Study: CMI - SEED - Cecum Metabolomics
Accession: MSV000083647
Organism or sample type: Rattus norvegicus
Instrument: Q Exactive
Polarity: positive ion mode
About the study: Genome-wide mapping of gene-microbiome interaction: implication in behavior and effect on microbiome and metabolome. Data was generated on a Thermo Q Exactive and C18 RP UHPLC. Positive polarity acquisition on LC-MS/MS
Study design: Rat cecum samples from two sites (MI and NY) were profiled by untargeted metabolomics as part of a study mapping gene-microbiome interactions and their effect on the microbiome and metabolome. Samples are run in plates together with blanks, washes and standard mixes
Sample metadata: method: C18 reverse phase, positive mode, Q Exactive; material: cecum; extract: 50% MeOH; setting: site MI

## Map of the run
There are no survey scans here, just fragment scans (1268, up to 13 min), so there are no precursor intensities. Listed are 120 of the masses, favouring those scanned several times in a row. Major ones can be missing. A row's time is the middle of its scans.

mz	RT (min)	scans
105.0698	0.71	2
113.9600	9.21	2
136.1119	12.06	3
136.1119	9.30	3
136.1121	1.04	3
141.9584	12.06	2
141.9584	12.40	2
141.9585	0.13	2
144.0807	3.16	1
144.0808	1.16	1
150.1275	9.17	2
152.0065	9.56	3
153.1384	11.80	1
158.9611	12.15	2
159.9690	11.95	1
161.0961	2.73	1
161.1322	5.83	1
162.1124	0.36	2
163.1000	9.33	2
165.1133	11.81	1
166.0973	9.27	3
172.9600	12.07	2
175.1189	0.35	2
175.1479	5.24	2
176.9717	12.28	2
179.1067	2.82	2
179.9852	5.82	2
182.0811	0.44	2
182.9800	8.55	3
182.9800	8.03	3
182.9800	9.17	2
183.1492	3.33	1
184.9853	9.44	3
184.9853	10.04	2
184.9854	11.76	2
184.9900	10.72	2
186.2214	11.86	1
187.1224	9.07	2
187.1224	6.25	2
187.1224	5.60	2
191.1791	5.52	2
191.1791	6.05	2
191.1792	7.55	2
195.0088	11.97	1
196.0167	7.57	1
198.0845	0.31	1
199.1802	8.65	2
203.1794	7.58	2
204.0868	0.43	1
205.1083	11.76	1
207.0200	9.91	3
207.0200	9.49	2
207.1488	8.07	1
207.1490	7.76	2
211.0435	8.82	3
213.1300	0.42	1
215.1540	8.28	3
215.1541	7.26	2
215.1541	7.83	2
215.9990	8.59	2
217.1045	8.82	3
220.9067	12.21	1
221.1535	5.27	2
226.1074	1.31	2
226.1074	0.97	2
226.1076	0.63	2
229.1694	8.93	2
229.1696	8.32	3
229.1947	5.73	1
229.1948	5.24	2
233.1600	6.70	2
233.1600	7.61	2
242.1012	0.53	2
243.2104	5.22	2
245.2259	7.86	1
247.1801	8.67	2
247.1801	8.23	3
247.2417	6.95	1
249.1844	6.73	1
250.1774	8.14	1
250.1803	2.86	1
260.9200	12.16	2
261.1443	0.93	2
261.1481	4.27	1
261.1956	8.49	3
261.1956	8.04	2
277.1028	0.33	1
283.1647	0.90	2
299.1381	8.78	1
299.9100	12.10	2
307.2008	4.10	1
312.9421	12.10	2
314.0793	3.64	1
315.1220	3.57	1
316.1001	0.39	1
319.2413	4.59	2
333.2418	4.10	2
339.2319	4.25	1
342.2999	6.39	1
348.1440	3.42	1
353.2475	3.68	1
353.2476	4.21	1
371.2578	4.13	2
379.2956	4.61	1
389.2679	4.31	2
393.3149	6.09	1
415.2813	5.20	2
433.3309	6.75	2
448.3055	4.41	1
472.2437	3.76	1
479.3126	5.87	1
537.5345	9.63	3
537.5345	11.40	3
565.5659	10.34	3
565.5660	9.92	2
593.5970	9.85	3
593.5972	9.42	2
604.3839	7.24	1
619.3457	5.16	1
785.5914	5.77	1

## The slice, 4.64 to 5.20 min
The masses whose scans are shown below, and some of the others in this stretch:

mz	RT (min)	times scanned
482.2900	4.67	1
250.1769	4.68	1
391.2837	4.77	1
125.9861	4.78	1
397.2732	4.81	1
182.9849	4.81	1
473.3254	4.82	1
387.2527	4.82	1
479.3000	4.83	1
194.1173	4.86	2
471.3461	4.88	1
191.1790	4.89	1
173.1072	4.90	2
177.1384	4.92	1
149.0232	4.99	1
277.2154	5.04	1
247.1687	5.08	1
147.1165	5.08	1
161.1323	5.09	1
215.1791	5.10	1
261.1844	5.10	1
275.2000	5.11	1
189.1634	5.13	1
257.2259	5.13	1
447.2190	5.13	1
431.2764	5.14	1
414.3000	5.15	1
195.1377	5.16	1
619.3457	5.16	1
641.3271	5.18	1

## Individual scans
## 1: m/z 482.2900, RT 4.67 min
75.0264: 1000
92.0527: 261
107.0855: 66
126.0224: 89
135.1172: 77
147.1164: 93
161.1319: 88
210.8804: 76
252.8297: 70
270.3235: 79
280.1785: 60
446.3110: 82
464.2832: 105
Small ions: 161.1319 C12H17+, 147.1164 C11H15+, 135.1172 C10H15+, 107.0855 C8H11+. Formula: undetermined. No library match.

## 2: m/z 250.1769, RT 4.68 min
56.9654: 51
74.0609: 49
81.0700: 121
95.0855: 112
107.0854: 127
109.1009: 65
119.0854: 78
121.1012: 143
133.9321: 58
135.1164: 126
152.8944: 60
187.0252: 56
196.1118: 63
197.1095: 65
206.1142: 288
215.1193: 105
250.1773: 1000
The ion is C13H25NNaO2+. Another ion of the same compound would help confirm this.
Peak assignments:
74.0609: C3H8NO+ (C10H17NaO lost)
81.0700: C6H9+ (C7H16NNaO2 lost)
95.0855: C7H11+ (C6H14NNaO2 lost)
107.0854: C8H11+
109.1009: C8H13+ (C5H12NNaO2 lost)
119.0854: C9H11+
121.1012: C9H13+
135.1164: C10H15+
206.1142: C10H17NNaO2+ (C3H8 lost)
250.1773: C13H25NNaO2+ precursor

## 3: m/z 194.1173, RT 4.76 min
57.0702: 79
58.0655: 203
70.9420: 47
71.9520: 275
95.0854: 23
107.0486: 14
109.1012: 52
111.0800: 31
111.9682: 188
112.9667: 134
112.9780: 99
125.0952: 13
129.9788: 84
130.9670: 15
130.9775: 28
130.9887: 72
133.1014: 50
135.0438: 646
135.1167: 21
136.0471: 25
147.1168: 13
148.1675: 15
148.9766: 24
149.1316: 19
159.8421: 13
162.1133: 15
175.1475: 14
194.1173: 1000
C11H16NO2+; most likely C11H16NO2 as [M]+. No structure assigned.
Ranked candidates for C11H16NO2 [M]+:
(4-carboxyphenyl)methyl-trimethylazanium, C[N+](C)(C)Cc1ccc(C(=O)O)cc1, p=48%
(3-carboxyphenyl)methyl-trimethylazanium, C[N+](C)(C)Cc1cccc(C(=O)O)c1, p=3%
none of these, p=49%
Peak assignments:
57.0702: C4H9+ (C7H7NO2 lost)
58.0655: C3H8N+ (C8H8O2 lost)
109.1012: C8H13+ (C3H3NO2 lost)
111.0800: C7H11O+ (C4H5NO lost)
133.1014: C10H13+ (CH3NO2 lost)
135.0438: C8H7O2+ (C3H9N lost)
194.1173: C11H16NO2+ precursor

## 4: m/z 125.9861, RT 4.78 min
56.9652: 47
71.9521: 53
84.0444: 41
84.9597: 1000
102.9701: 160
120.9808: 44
Reads as calcium adduct ion (CaC3H4NO2+).

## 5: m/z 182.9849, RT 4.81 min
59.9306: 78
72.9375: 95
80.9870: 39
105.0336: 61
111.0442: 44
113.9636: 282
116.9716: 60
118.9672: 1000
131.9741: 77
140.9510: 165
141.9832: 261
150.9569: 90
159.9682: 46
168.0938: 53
Reads as inorganic or metal-containing ion.

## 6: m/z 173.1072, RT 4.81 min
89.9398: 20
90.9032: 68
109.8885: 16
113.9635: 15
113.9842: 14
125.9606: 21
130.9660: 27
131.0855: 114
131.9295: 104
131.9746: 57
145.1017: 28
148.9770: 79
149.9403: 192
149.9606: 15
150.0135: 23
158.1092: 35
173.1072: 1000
The ion is C11H13N2+. A better scan would help confirm this.

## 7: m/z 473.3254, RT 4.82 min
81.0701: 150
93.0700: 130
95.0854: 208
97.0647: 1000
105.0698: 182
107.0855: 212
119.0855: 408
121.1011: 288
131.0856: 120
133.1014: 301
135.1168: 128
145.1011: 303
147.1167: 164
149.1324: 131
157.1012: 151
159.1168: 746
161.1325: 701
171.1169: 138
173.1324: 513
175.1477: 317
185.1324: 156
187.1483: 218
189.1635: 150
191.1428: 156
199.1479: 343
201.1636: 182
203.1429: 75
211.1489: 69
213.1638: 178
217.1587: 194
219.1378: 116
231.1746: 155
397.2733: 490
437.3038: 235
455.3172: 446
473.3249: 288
The ion is C29H45O5+.
Peak assignments:
81.0701: C6H9+
93.0700: C7H9+
95.0854: C7H11+
97.0647: C6H9O+
105.0698: C8H9+
107.0855: C8H11+
119.0855: C9H11+
121.1011: C9H13+
131.0856: C10H11+
133.1014: C10H13+
135.1168: C10H15+
145.1011: C11H13+
147.1167: C11H15+
149.1324: C11H17+
157.1012: C12H13+
159.1168: C12H15+
161.1325: C12H17+
171.1169: C13H15+
173.1324: C13H17+
175.1477: C13H19+
185.1324: C14H17+
187.1483: C14H19+
189.1635: C14H21+
191.1428: C13H19O+
199.1479: C15H19+
201.1636: C15H21+
203.1429: C14H19O+
211.1489: C16H19+
213.1638: C16H21+
217.1587: C15H21O+
219.1378: C14H19O2+
231.1746: C16H23O+
397.2733: C26H37O3+ (C3H8O2 lost)
437.3038: C29H41O3+ (2 H2O lost)
455.3172: C29H43O4+ (H2O lost)
473.3249: C29H45O5+ precursor

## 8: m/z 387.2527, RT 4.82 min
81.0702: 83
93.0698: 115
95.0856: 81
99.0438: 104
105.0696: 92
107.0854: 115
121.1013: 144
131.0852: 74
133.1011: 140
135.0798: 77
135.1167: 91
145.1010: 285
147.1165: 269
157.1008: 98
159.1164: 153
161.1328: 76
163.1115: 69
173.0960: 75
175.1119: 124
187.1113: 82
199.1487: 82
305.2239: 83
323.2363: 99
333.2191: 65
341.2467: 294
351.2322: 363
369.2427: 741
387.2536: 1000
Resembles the [M+H-2H2O]+ spectrum of Muricholic acid (CC(CCC(=O)O)C1CCC2C3C(O)C(O)C4CC(O)CCC4(C)C3CCC12C, m/z 373.2737); the precursor differs by +O -H2. That gives C24H35O4+. The formula is firmer than the structure.
Peak assignments:
81.0702: C6H9+
93.0698: C7H9+
95.0856: C7H11+
99.0438: C5H7O2+
105.0696: C8H9+
107.0854: C8H11+
121.1013: C9H13+
131.0852: C10H11+
133.1011: C10H13+
135.0798: C9H11O+
135.1167: C10H15+
145.1010: C11H13+
147.1165: C11H15+
157.1008: C12H13+
159.1164: C12H15+
161.1328: C12H17+
163.1115: C11H15O+
173.0960: C12H13O+
175.1119: C12H15O+
187.1113: C13H15O+
199.1487: C15H19+ (C9H16O4 lost)
351.2322: C24H31O2+ (2 H2O lost)
369.2427: C24H33O3+ (H2O lost)
387.2536: C24H35O4+ precursor

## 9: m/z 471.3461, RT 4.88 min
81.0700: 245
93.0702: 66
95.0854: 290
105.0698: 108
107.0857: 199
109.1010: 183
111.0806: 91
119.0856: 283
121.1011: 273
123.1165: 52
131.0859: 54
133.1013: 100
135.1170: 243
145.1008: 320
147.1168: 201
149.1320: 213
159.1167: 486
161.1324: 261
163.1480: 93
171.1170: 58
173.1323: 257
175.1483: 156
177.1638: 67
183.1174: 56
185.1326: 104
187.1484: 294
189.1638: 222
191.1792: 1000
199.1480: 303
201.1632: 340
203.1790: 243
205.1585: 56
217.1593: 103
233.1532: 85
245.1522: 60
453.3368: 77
C30H47O4+; most likely C30H46O4 as [M+H]+. No structure assigned. Likely class: Prenol lipids.
Peak assignments:
81.0700: C6H9+
93.0702: C7H9+
95.0854: C7H11+
105.0698: C8H9+
107.0857: C8H11+
109.1010: C8H13+
111.0806: C7H11O+
119.0856: C9H11+
121.1011: C9H13+
123.1165: C9H15+
131.0859: C10H11+
133.1013: C10H13+
135.1170: C10H15+
145.1008: C11H13+
147.1168: C11H15+
149.1320: C11H17+
159.1167: C12H15+
161.1324: C12H17+
163.1480: C12H19+
171.1170: C13H15+
173.1323: C13H17+
175.1483: C13H19+
177.1638: C13H21+
183.1174: C14H15+
185.1326: C14H17+
187.1484: C14H19+
189.1638: C14H21+
191.1792: C14H23+
199.1480: C15H19+
201.1632: C15H21+
203.1790: C15H23+
205.1585: C14H21O+
217.1593: C15H21O+
233.1532: C15H21O2+
453.3368: C30H45O3+ (H2O lost)

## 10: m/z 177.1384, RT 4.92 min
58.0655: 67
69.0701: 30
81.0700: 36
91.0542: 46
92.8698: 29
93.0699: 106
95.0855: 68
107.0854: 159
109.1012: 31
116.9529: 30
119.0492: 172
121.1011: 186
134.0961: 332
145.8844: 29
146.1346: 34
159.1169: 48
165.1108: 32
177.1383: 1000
C11H17N2+; most likely C11H16N2 as [M+H]+. No structure assigned.
Ranked candidates for C11H16N2 [M+H]+:
1-(3-Methylphenyl)piperazine, Cc1cccc(N2CCNCC2)c1, p=10%
1-(4-methylphenyl)piperazine, Cc1ccc(N2CCNCC2)cc1, p=6%
Ortho-Methylphenylpiperazine, Cc1ccccc1N1CCNCC1, p=4%
none of these, p=80%
Peak assignments:
58.0655: C3H8N+ (C8H9N lost)
69.0701: C5H9+ (C6H8N2 lost)
81.0700: C6H9+ (C5H8N2 lost)
91.0542: C7H7+ (C4H10N2 lost)
93.0699: C7H9+ (C4H8N2 lost)
95.0855: C7H11+ (C4H6N2 lost)
107.0854: C8H11+ (C3H6N2 lost)
109.1012: C8H13+ (C3H4N2 lost)
121.1011: C9H13+ (C2H4N2 lost)
134.0961: C9H12N+ (C2H5N lost)
177.1383: C11H17N2+ precursor

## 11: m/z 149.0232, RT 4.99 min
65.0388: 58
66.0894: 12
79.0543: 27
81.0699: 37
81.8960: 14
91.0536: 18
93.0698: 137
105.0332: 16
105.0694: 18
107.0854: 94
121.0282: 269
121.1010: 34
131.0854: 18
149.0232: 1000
The ion is C8H5O3+.

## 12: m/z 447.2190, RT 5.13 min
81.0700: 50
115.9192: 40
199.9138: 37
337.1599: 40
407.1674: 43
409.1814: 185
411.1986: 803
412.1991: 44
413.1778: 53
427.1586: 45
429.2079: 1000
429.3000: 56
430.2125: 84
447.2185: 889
Precursor loses H2O to 429.2079, 2 H2O to 411.1986. Tentative formulas, best first: C19H36NaO10+, score 0.40; C25H35O5S+, score 0.17. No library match.

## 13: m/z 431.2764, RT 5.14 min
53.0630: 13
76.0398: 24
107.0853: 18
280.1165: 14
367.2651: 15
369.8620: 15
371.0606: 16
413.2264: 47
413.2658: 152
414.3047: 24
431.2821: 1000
Precursor loses H2O to 413.2658. Small ions: 107.0853 C8H11+, 76.0398 C2H6NO2+. Formula: undetermined. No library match.

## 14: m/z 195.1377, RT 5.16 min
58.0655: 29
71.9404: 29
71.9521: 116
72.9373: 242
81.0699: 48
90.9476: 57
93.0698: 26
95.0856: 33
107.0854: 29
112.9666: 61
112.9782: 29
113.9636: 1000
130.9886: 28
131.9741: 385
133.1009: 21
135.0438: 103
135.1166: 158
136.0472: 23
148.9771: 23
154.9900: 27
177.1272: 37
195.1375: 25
C12H19O2+; most likely C12H18O2 as [M+H]+. No structure assigned. Much of the strong signal is not assigned to this ion.

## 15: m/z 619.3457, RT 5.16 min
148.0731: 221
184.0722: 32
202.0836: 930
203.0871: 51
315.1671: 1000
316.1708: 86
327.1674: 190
Likely Stercobilinogen, CCC1C(=O)NC(Cc2[nH]c(Cc3[nH]c(CC4NC(=O)C(C)C4CC)c(C)c3CCC(=O)O)c(CCC(=O)O)c2C)C1C (C33H48N4O6, [M+Na]+).
Ranked candidates for C33H48N4O6 [M+Na]+:
Stercobilinogen, CCC1C(=O)NC(Cc2[nH]c(Cc3[nH]c(CC4NC(=O)C(C)C4CC)c(C)c3CCC(=O)O)c(CCC(=O)O)c2C)C1C, p=77%
none of these, p=23%
Peak assignments:
148.0731: C7H11NNaO+
202.0836: C10H13NNaO2+

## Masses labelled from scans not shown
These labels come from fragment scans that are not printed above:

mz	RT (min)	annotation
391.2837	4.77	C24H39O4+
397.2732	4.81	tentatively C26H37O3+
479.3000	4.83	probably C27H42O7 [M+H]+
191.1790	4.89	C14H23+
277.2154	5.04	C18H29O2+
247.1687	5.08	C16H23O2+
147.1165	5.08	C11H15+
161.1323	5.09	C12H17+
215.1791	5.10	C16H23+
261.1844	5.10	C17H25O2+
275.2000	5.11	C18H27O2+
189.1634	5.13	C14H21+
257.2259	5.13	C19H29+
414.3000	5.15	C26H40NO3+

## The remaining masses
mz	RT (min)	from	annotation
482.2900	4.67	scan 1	unknown
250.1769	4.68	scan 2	probably C13H25NNaO2+
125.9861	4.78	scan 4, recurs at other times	probably a calcium adduct ion (perhaps background, or a peak's tail)
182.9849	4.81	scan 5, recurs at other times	probably an inorganic or metal-containing ion (perhaps background, or a peak's tail)
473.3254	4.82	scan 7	C29H45O5+
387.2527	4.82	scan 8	C24H35O4+
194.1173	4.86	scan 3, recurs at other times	probably C11H16NO2 [M]+ (perhaps background, or a peak's tail)
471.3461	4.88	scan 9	probably C30H46O4 [M+H]+
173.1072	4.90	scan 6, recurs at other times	probably C11H13N2+ (perhaps background, or a peak's tail)
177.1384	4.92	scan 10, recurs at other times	probably C11H16N2 [M+H]+ (perhaps background, or a peak's tail)
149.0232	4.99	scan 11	probably C8H5O3+
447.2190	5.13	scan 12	unknown
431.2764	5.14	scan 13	unknown
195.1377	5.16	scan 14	probably C12H18O2 [M+H]+ (the spectrum may be mixed)
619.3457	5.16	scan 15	likely Stercobilinogen, C33H48N4O6 [M+Na]+
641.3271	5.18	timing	probably [M+2Na-H]+ of the molecule that gives 619.3457 (likely Stercobilinogen)

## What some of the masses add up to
- At 5.16 min, 2 masses probably come from one molecule, likely Stercobilinogen (C33H48N4O6): 619.3457 [M+Na]+ and 641.3271 [M+2Na-H]+.